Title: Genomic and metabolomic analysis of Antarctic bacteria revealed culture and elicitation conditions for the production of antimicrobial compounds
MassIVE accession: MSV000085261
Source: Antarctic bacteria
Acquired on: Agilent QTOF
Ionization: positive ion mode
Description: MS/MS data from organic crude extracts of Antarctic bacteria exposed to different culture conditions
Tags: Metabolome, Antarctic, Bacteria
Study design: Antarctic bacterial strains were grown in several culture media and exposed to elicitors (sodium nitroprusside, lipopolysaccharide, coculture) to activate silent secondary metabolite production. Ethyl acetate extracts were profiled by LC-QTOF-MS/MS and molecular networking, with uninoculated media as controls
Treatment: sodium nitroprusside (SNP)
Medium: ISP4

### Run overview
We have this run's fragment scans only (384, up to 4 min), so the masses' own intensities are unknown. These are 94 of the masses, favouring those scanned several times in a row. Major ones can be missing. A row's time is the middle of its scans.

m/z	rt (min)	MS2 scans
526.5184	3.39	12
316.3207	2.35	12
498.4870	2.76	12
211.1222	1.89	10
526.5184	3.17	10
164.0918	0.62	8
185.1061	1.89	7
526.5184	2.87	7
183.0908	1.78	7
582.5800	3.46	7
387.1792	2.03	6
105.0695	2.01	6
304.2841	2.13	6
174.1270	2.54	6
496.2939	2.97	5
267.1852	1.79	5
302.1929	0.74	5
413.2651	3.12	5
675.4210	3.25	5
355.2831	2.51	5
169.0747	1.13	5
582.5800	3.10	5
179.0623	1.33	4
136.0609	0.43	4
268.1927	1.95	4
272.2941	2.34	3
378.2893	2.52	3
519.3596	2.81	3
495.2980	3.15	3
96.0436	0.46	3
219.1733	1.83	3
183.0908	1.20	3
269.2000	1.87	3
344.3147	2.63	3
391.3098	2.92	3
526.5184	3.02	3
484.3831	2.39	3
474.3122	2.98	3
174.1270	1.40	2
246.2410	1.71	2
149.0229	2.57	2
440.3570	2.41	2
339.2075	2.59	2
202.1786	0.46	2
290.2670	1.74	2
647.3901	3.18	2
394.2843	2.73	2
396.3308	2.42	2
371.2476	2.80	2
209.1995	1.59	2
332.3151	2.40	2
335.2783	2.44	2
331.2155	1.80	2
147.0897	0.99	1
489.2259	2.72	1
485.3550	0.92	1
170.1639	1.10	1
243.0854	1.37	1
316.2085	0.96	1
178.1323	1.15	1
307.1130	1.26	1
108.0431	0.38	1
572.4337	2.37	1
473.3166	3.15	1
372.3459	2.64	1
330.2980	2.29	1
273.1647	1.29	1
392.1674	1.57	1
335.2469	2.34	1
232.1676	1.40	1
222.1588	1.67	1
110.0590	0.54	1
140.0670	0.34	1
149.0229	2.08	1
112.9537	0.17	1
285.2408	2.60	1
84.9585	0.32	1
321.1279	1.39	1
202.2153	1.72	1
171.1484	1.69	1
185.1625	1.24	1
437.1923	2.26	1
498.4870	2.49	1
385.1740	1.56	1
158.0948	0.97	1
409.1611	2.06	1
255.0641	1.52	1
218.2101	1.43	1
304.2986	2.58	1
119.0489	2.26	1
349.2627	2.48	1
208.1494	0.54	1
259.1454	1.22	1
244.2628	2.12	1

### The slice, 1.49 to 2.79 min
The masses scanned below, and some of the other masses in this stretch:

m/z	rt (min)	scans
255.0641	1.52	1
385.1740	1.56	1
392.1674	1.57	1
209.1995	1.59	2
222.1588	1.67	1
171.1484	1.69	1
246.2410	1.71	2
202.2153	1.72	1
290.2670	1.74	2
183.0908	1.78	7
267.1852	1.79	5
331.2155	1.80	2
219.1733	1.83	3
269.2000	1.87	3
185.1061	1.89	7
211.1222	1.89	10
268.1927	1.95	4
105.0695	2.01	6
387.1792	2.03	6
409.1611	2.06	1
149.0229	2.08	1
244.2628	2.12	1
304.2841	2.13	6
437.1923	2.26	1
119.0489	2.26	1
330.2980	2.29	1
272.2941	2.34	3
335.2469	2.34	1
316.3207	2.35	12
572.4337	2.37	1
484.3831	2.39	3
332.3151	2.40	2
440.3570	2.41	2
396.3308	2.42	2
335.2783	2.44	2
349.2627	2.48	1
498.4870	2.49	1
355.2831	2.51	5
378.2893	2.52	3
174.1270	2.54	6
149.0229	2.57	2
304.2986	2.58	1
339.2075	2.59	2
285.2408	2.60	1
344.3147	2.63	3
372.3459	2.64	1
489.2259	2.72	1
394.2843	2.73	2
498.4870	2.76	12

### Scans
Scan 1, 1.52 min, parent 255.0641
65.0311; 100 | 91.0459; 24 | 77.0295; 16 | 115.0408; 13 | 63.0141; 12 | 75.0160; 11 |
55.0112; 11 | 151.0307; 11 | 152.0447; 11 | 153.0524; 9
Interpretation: Tentative composition C15H11O4+. This scan alone may not settle the call. Some main peaks are unassigned, so the spectrum may be mixed.

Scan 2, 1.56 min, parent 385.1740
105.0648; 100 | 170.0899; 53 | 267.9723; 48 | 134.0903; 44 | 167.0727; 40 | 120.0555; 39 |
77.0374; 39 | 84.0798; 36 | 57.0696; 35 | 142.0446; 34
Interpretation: Tentative composition C21H25N2O5+. This ion alone may not settle the call. Estimated probability 0.75.
Peak assignments:
- 57.0696 = C4H9+
- 77.0374 = C6H5+
- 84.0798 = C5H10N+
- 105.0648 = C3H9N2O2+

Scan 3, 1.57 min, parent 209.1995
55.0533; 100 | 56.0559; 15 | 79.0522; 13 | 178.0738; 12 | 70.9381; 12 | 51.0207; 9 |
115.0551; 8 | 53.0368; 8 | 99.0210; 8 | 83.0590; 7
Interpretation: Ion formula C13H25N2+; adduct and structure open. This scan alone may not settle the call. Estimated probability 0.96.
Ranked candidates for C13H24N2 [M+H]+:
- N,N'-dicyclohexylmethanimidamide, C(=NC1CCCCC1)NC1CCCCC1, p=13%
- not listed, p=87%
Peak assignments:
- 53.0368 = C4H5+
- 55.0533 = C4H7+
- 83.0590 = C4H7N2+

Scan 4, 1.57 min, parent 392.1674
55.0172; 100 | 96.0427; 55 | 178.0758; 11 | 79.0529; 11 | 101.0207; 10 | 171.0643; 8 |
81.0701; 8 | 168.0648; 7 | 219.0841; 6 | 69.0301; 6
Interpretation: Low-mass fragments fit 81.0701 C6H9+, 55.0172 C3H3O+.

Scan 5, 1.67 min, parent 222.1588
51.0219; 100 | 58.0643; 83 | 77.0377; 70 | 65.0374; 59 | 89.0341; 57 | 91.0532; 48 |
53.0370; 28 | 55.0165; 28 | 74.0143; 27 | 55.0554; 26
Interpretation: Candidate ion formulas, none certain: C12H20N3O+, score 0.35. Low-mass fragments fit 58.0643 C3H8N+, 55.0554 C4H7+, 55.0165 C3H3O+.

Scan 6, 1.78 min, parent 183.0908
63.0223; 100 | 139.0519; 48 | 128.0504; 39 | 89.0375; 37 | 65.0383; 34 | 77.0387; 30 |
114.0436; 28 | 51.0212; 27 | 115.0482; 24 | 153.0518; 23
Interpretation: Ion C12H11N2+, likely [M+H]+ of C12H10N2; structure open. Estimated probability 0.95.
Ranked candidates for C12H10N2 [M+H]+:
- 5,10-dihydrophenazine, c1ccc2c(c1)Nc1ccccc1N2, p=7%
- 9H-carbazol-3-amine, Nc1ccc2[nH]c3ccccc3c2c1, p=5%
- not listed, p=88%
Peak assignments:
- 51.0212 = C4H3+
- 63.0223 = C5H3+
- 65.0383 = C5H5+
- 77.0387 = C6H5+
- 89.0375 = C7H5+ (C5H6N2 lost)
- 128.0504 = C9H6N+ (C3H5N lost)

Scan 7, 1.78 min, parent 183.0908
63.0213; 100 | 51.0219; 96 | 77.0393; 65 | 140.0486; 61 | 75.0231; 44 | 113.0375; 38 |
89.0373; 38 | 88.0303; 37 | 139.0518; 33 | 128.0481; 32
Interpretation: Ion C12H11N2+, likely [M+H]+ of C12H10N2; structure open. Estimated probability 0.95.
Ranked candidates for C12H10N2 [M+H]+:
- 5,10-dihydrophenazine, c1ccc2c(c1)Nc1ccccc1N2, p=7%
- 9H-carbazol-3-amine, Nc1ccc2[nH]c3ccccc3c2c1, p=5%
- not listed, p=88%
Peak assignments:
- 51.0219 = C4H3+
- 63.0213 = C5H3+
- 77.0393 = C6H5+
- 89.0373 = C7H5+ (C5H6N2 lost)
- 113.0375 = C9H5+ (C3H6N2 lost)
- 128.0481 = C9H6N+ (C3H5N lost)
- 140.0486 = C10H6N+ (C2H5N lost)

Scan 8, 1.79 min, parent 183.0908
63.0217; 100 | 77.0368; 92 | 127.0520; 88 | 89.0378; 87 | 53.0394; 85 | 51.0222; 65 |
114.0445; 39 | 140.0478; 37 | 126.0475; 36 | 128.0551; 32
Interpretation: Ion C12H11N2+, likely [M+H]+ of C12H10N2; structure open. Estimated probability 0.96.
Ranked candidates for C12H10N2 [M+H]+:
- 5,10-dihydrophenazine, c1ccc2c(c1)Nc1ccccc1N2, p=7%
- 9H-carbazol-3-amine, Nc1ccc2[nH]c3ccccc3c2c1, p=5%
- not listed, p=88%
Peak assignments:
- 51.0222 = C4H3+
- 53.0394 = C4H5+
- 63.0217 = C5H3+
- 77.0368 = C6H5+
- 89.0378 = C7H5+ (C5H6N2 lost)
- 140.0478 = C10H6N+ (C2H5N lost)

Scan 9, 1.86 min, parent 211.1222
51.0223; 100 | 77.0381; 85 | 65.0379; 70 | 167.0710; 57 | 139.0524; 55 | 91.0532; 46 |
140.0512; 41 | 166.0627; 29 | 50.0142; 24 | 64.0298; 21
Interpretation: Ion C14H15N2+, likely [M+H]+ of C14H14N2; structure open. Estimated probability 0.87.
Ranked candidates for C14H14N2 [M+H]+:
- N,N-diphenylaziridin-1-amine, c1ccc(N(c2ccccc2)N2CC2)cc1, p=7%
- 2-ethenyl-1,1-diphenylhydrazine, C=CNN(c1ccccc1)c1ccccc1, p=5%
- not listed, p=88%
Peak assignments:
- 51.0223 = C4H3+
- 65.0379 = C5H5+
- 77.0381 = C6H5+
- 91.0532 = C7H7+
- 139.0524 = C11H7+ (C3H8N2 lost)

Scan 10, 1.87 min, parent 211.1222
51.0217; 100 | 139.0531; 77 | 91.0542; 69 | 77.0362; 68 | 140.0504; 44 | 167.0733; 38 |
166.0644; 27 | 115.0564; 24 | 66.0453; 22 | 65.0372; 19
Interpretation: Ion C14H15N2+, likely [M+H]+ of C14H14N2; structure open. Estimated probability 0.88.
Ranked candidates for C14H14N2 [M+H]+:
- N,N-diphenylaziridin-1-amine, c1ccc(N(c2ccccc2)N2CC2)cc1, p=7%
- 2-ethenyl-1,1-diphenylhydrazine, C=CNN(c1ccccc1)c1ccccc1, p=5%
- not listed, p=88%
Peak assignments:
- 51.0217 = C4H3+
- 65.0372 = C5H5+
- 91.0542 = C7H7+
- 139.0531 = C11H7+ (C3H8N2 lost)
- 140.0504 = C10H6N+ (C4H9N lost)
- 166.0644 = C12H8N+ (C2H7N lost)

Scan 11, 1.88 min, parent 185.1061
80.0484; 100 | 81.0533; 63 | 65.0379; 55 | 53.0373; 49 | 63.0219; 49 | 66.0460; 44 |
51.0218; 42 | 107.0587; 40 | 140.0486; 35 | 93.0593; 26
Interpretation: Ion C12H13N2+, likely [M+H]+ of C12H12N2; structure open. Estimated probability 0.96.
Peak assignments:
- 51.0218 = C4H3+
- 53.0373 = C4H5+
- 63.0219 = C5H3+
- 65.0379 = C5H5+
- 80.0484 = C5H6N+
- 107.0587 = C6H7N2+ (C6H6 lost)
- 140.0486 = C10H6N+ (C2H7N lost)

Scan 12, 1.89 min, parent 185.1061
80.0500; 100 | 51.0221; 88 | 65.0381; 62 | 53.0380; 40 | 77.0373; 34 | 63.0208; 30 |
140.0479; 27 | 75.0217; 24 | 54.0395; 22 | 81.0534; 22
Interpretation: Ion C12H13N2+, likely [M+H]+ of C12H12N2; structure open. Estimated probability 0.97.
Peak assignments:
- 51.0221 = C4H3+
- 53.0380 = C4H5+
- 65.0381 = C5H5+
- 77.0373 = C6H5+
- 80.0500 = C5H6N+
- 140.0479 = C10H6N+ (C2H7N lost)

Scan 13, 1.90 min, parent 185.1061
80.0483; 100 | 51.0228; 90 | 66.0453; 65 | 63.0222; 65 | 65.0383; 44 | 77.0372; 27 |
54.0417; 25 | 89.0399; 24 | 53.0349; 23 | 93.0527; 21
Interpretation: Ion C12H13N2+, likely [M+H]+ of C12H12N2; structure open. Estimated probability 0.96.
Peak assignments:
- 51.0228 = C4H3+
- 63.0222 = C5H3+
- 65.0383 = C5H5+
- 77.0372 = C6H5+
- 80.0483 = C5H6N+
- 89.0399 = C7H5+ (C5H8N2 lost)

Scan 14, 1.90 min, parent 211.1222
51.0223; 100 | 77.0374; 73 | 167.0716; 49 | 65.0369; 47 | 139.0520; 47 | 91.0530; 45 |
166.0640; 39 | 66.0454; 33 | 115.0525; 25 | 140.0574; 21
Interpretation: Ion C14H15N2+, likely [M+H]+ of C14H14N2; structure open. Estimated probability 0.86.
Ranked candidates for C14H14N2 [M+H]+:
- N,N-diphenylaziridin-1-amine, c1ccc(N(c2ccccc2)N2CC2)cc1, p=7%
- 2-ethenyl-1,1-diphenylhydrazine, C=CNN(c1ccccc1)c1ccccc1, p=5%
- not listed, p=88%
Peak assignments:
- 51.0223 = C4H3+
- 65.0369 = C5H5+
- 77.0374 = C6H5+
- 91.0530 = C7H7+
- 115.0525 = C9H7+ (C5H8N2 lost)
- 166.0640 = C12H8N+ (C2H7N lost)

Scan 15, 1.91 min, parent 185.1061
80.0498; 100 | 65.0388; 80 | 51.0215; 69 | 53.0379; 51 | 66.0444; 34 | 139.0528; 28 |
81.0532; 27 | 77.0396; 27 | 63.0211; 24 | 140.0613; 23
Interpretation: Ion C12H13N2+, likely [M+H]+ of C12H12N2; structure open. Estimated probability 0.97.
Peak assignments:
- 51.0215 = C4H3+
- 53.0379 = C4H5+
- 63.0211 = C5H3+
- 65.0388 = C5H5+
- 77.0396 = C6H5+
- 80.0498 = C5H6N+
- 139.0528 = C11H7+ (CH6N2 lost)

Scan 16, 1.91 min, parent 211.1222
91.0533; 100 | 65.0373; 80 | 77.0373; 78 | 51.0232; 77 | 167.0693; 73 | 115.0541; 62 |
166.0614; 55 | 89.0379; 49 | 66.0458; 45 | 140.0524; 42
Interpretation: Ion C14H15N2+, likely [M+H]+ of C14H14N2; structure open. Estimated probability 0.88.
Ranked candidates for C14H14N2 [M+H]+:
- N,N-diphenylaziridin-1-amine, c1ccc(N(c2ccccc2)N2CC2)cc1, p=7%
- 2-ethenyl-1,1-diphenylhydrazine, C=CNN(c1ccccc1)c1ccccc1, p=5%
- not listed, p=88%
Peak assignments:
- 51.0232 = C4H3+
- 65.0373 = C5H5+
- 77.0373 = C6H5+
- 89.0379 = C7H5+
- 91.0533 = C7H7+
- 115.0541 = C9H7+ (C5H8N2 lost)

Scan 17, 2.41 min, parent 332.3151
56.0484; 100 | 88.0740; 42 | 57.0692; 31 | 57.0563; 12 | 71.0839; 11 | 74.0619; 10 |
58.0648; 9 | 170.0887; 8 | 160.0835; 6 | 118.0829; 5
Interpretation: Ion formula C19H42NO3+; adduct and structure open. Estimated probability 0.96. Likely class: Organonitrogen compounds.
Ranked candidates for C19H41NO3 [M+H]+:
- CCCCCCCCCCCCCCC[N+]([O-])(CCO)CCO (in silico), p=13%
- 2-[3-dodecoxypropyl(2-hydroxyethyl)amino]ethanol, CCCCCCCCCCCCOCCCN(CCO)CCO, p=4%
- CCCCCCCCCCCCCCOCN(CCO)CCO (in silico), p=3%
- not listed, p=80%
Peak assignments:
- 56.0484 = C3H6N+
- 57.0692 = C4H9+
- 58.0648 = C3H8N+
- 71.0839 = C5H11+
- 88.0740 = C4H10NO+

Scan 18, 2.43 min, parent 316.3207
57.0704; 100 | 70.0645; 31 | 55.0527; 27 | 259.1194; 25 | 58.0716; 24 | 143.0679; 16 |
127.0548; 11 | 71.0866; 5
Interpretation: Ion formula C19H42NO2+; adduct and structure open. Estimated probability 0.96.
Ranked candidates for C19H41NO2 [M+H]+:
- 2-[2-hydroxyethyl(pentadecyl)amino]ethanol, CCCCCCCCCCCCCCCN(CCO)CCO, p=26%
- not listed, p=74%
Peak assignments:
- 55.0527 = C4H7+
- 57.0704 = C4H9+
- 70.0645 = C4H8N+
- 71.0866 = C5H11+

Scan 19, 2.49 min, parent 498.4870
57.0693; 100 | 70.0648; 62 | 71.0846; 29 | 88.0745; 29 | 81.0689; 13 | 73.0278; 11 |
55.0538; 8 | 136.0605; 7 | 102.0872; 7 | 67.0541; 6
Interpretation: Ion formula C31H64NO3+; adduct and structure open. Estimated probability 0.93.
Peak assignments:
- 55.0538 = C4H7+
- 57.0693 = C4H9+
- 67.0541 = C5H7+
- 71.0846 = C5H11+
- 73.0278 = C3H5O2+
- 81.0689 = C6H9+

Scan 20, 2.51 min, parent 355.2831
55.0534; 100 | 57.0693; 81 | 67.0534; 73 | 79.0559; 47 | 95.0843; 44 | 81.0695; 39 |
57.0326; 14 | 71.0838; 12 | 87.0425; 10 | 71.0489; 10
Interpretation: Ion formula C21H39O4+; adduct and structure open. Estimated probability 1.00.
Peak assignments:
- 55.0534 = C4H7+
- 57.0326 = C3H5O+
- 57.0693 = C4H9+
- 67.0534 = C5H7+
- 71.0489 = C4H7O+
- 71.0838 = C5H11+
- 81.0695 = C6H9+
- 87.0425 = C4H7O2+
- 95.0843 = C7H11+

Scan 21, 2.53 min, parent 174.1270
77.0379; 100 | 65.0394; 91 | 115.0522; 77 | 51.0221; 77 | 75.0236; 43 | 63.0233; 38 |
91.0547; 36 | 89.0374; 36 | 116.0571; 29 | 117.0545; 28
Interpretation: Ion formula C12H16N+; adduct and structure open. Estimated probability 1.00.
Peak assignments:
- 51.0221 = C4H3+
- 63.0233 = C5H3+
- 65.0394 = C5H5+
- 77.0379 = C6H5+ (C6H11N lost)
- 89.0374 = C7H5+ (C5H11N lost)
- 91.0547 = C7H7+ (C5H9N lost)

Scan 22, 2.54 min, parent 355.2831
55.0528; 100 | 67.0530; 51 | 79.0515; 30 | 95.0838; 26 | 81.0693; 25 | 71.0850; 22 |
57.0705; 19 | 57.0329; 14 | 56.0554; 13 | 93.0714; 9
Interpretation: Ion formula C21H39O4+; adduct and structure open. Estimated probability 1.00.
Peak assignments:
- 55.0528 = C4H7+
- 57.0329 = C3H5O+
- 57.0705 = C4H9+
- 67.0530 = C5H7+
- 71.0850 = C5H11+
- 81.0693 = C6H9+
- 95.0838 = C7H11+

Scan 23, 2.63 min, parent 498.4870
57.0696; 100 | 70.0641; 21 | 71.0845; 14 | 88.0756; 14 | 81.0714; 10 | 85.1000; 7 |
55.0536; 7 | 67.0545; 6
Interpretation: Ion formula C31H64NO3+; adduct and structure open. Estimated probability 0.93.
Peak assignments:
- 55.0536 = C4H7+
- 57.0696 = C4H9+
- 67.0545 = C5H7+
- 71.0845 = C5H11+
- 85.1000 = C6H13+

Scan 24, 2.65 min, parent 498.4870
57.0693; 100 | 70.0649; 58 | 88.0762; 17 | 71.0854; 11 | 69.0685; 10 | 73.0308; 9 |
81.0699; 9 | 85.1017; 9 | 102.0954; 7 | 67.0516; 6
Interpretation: Ion formula C31H64NO3+; adduct and structure open. Estimated probability 0.93.
Peak assignments:
- 57.0693 = C4H9+
- 69.0685 = C5H9+
- 71.0854 = C5H11+
- 81.0699 = C6H9+
- 85.1017 = C6H13+

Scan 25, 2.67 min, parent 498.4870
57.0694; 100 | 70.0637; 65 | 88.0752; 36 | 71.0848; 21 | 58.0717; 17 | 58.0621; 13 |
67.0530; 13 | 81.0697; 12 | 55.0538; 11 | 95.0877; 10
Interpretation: Ion formula C31H64NO3+; adduct and structure open. Estimated probability 0.93.
Peak assignments:
- 55.0538 = C4H7+
- 57.0694 = C4H9+
- 67.0530 = C5H7+
- 71.0848 = C5H11+
- 81.0697 = C6H9+

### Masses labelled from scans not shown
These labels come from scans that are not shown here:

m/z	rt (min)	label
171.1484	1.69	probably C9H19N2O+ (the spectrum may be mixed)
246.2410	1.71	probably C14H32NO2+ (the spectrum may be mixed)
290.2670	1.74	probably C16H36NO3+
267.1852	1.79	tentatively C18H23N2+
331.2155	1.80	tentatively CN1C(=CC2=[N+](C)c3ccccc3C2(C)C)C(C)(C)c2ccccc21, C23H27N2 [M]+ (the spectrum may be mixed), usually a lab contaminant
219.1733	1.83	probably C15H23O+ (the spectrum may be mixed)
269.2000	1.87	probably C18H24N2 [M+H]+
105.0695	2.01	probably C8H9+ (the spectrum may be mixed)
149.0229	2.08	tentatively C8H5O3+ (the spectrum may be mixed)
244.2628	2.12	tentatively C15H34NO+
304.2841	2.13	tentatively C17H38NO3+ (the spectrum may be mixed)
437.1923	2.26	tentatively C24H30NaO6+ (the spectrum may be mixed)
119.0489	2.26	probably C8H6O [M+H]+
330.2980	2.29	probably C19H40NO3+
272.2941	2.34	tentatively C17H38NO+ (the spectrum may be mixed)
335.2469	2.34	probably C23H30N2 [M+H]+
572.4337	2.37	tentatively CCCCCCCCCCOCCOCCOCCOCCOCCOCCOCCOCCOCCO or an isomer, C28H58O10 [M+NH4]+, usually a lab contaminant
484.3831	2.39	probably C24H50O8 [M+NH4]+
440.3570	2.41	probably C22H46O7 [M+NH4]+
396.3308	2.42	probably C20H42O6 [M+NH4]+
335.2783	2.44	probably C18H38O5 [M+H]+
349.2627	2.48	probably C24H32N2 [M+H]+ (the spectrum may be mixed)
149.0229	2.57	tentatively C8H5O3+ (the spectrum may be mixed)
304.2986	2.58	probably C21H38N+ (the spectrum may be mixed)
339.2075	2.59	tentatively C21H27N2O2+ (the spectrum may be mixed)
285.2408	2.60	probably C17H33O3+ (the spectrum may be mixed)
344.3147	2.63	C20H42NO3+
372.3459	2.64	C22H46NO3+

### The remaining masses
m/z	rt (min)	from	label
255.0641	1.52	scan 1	tentatively C15H11O4+ (the spectrum may be mixed)
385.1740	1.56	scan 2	tentatively C21H25N2O5+
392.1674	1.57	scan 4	unknown
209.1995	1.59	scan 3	probably C13H25N2+
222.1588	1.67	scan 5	unknown
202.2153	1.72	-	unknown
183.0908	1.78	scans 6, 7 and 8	probably C12H10N2 [M+H]+
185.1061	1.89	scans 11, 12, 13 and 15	probably C12H12N2 [M+H]+
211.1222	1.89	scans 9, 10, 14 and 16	probably C14H14N2 [M+H]+
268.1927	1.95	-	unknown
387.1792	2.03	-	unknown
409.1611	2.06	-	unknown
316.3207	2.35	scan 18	C19H42NO2+
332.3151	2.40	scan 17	C19H42NO3+
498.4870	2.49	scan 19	C31H64NO3+
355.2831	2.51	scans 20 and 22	C21H39O4+
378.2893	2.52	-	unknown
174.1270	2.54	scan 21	C12H16N+
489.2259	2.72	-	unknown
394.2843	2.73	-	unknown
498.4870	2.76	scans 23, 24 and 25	C31H64NO3+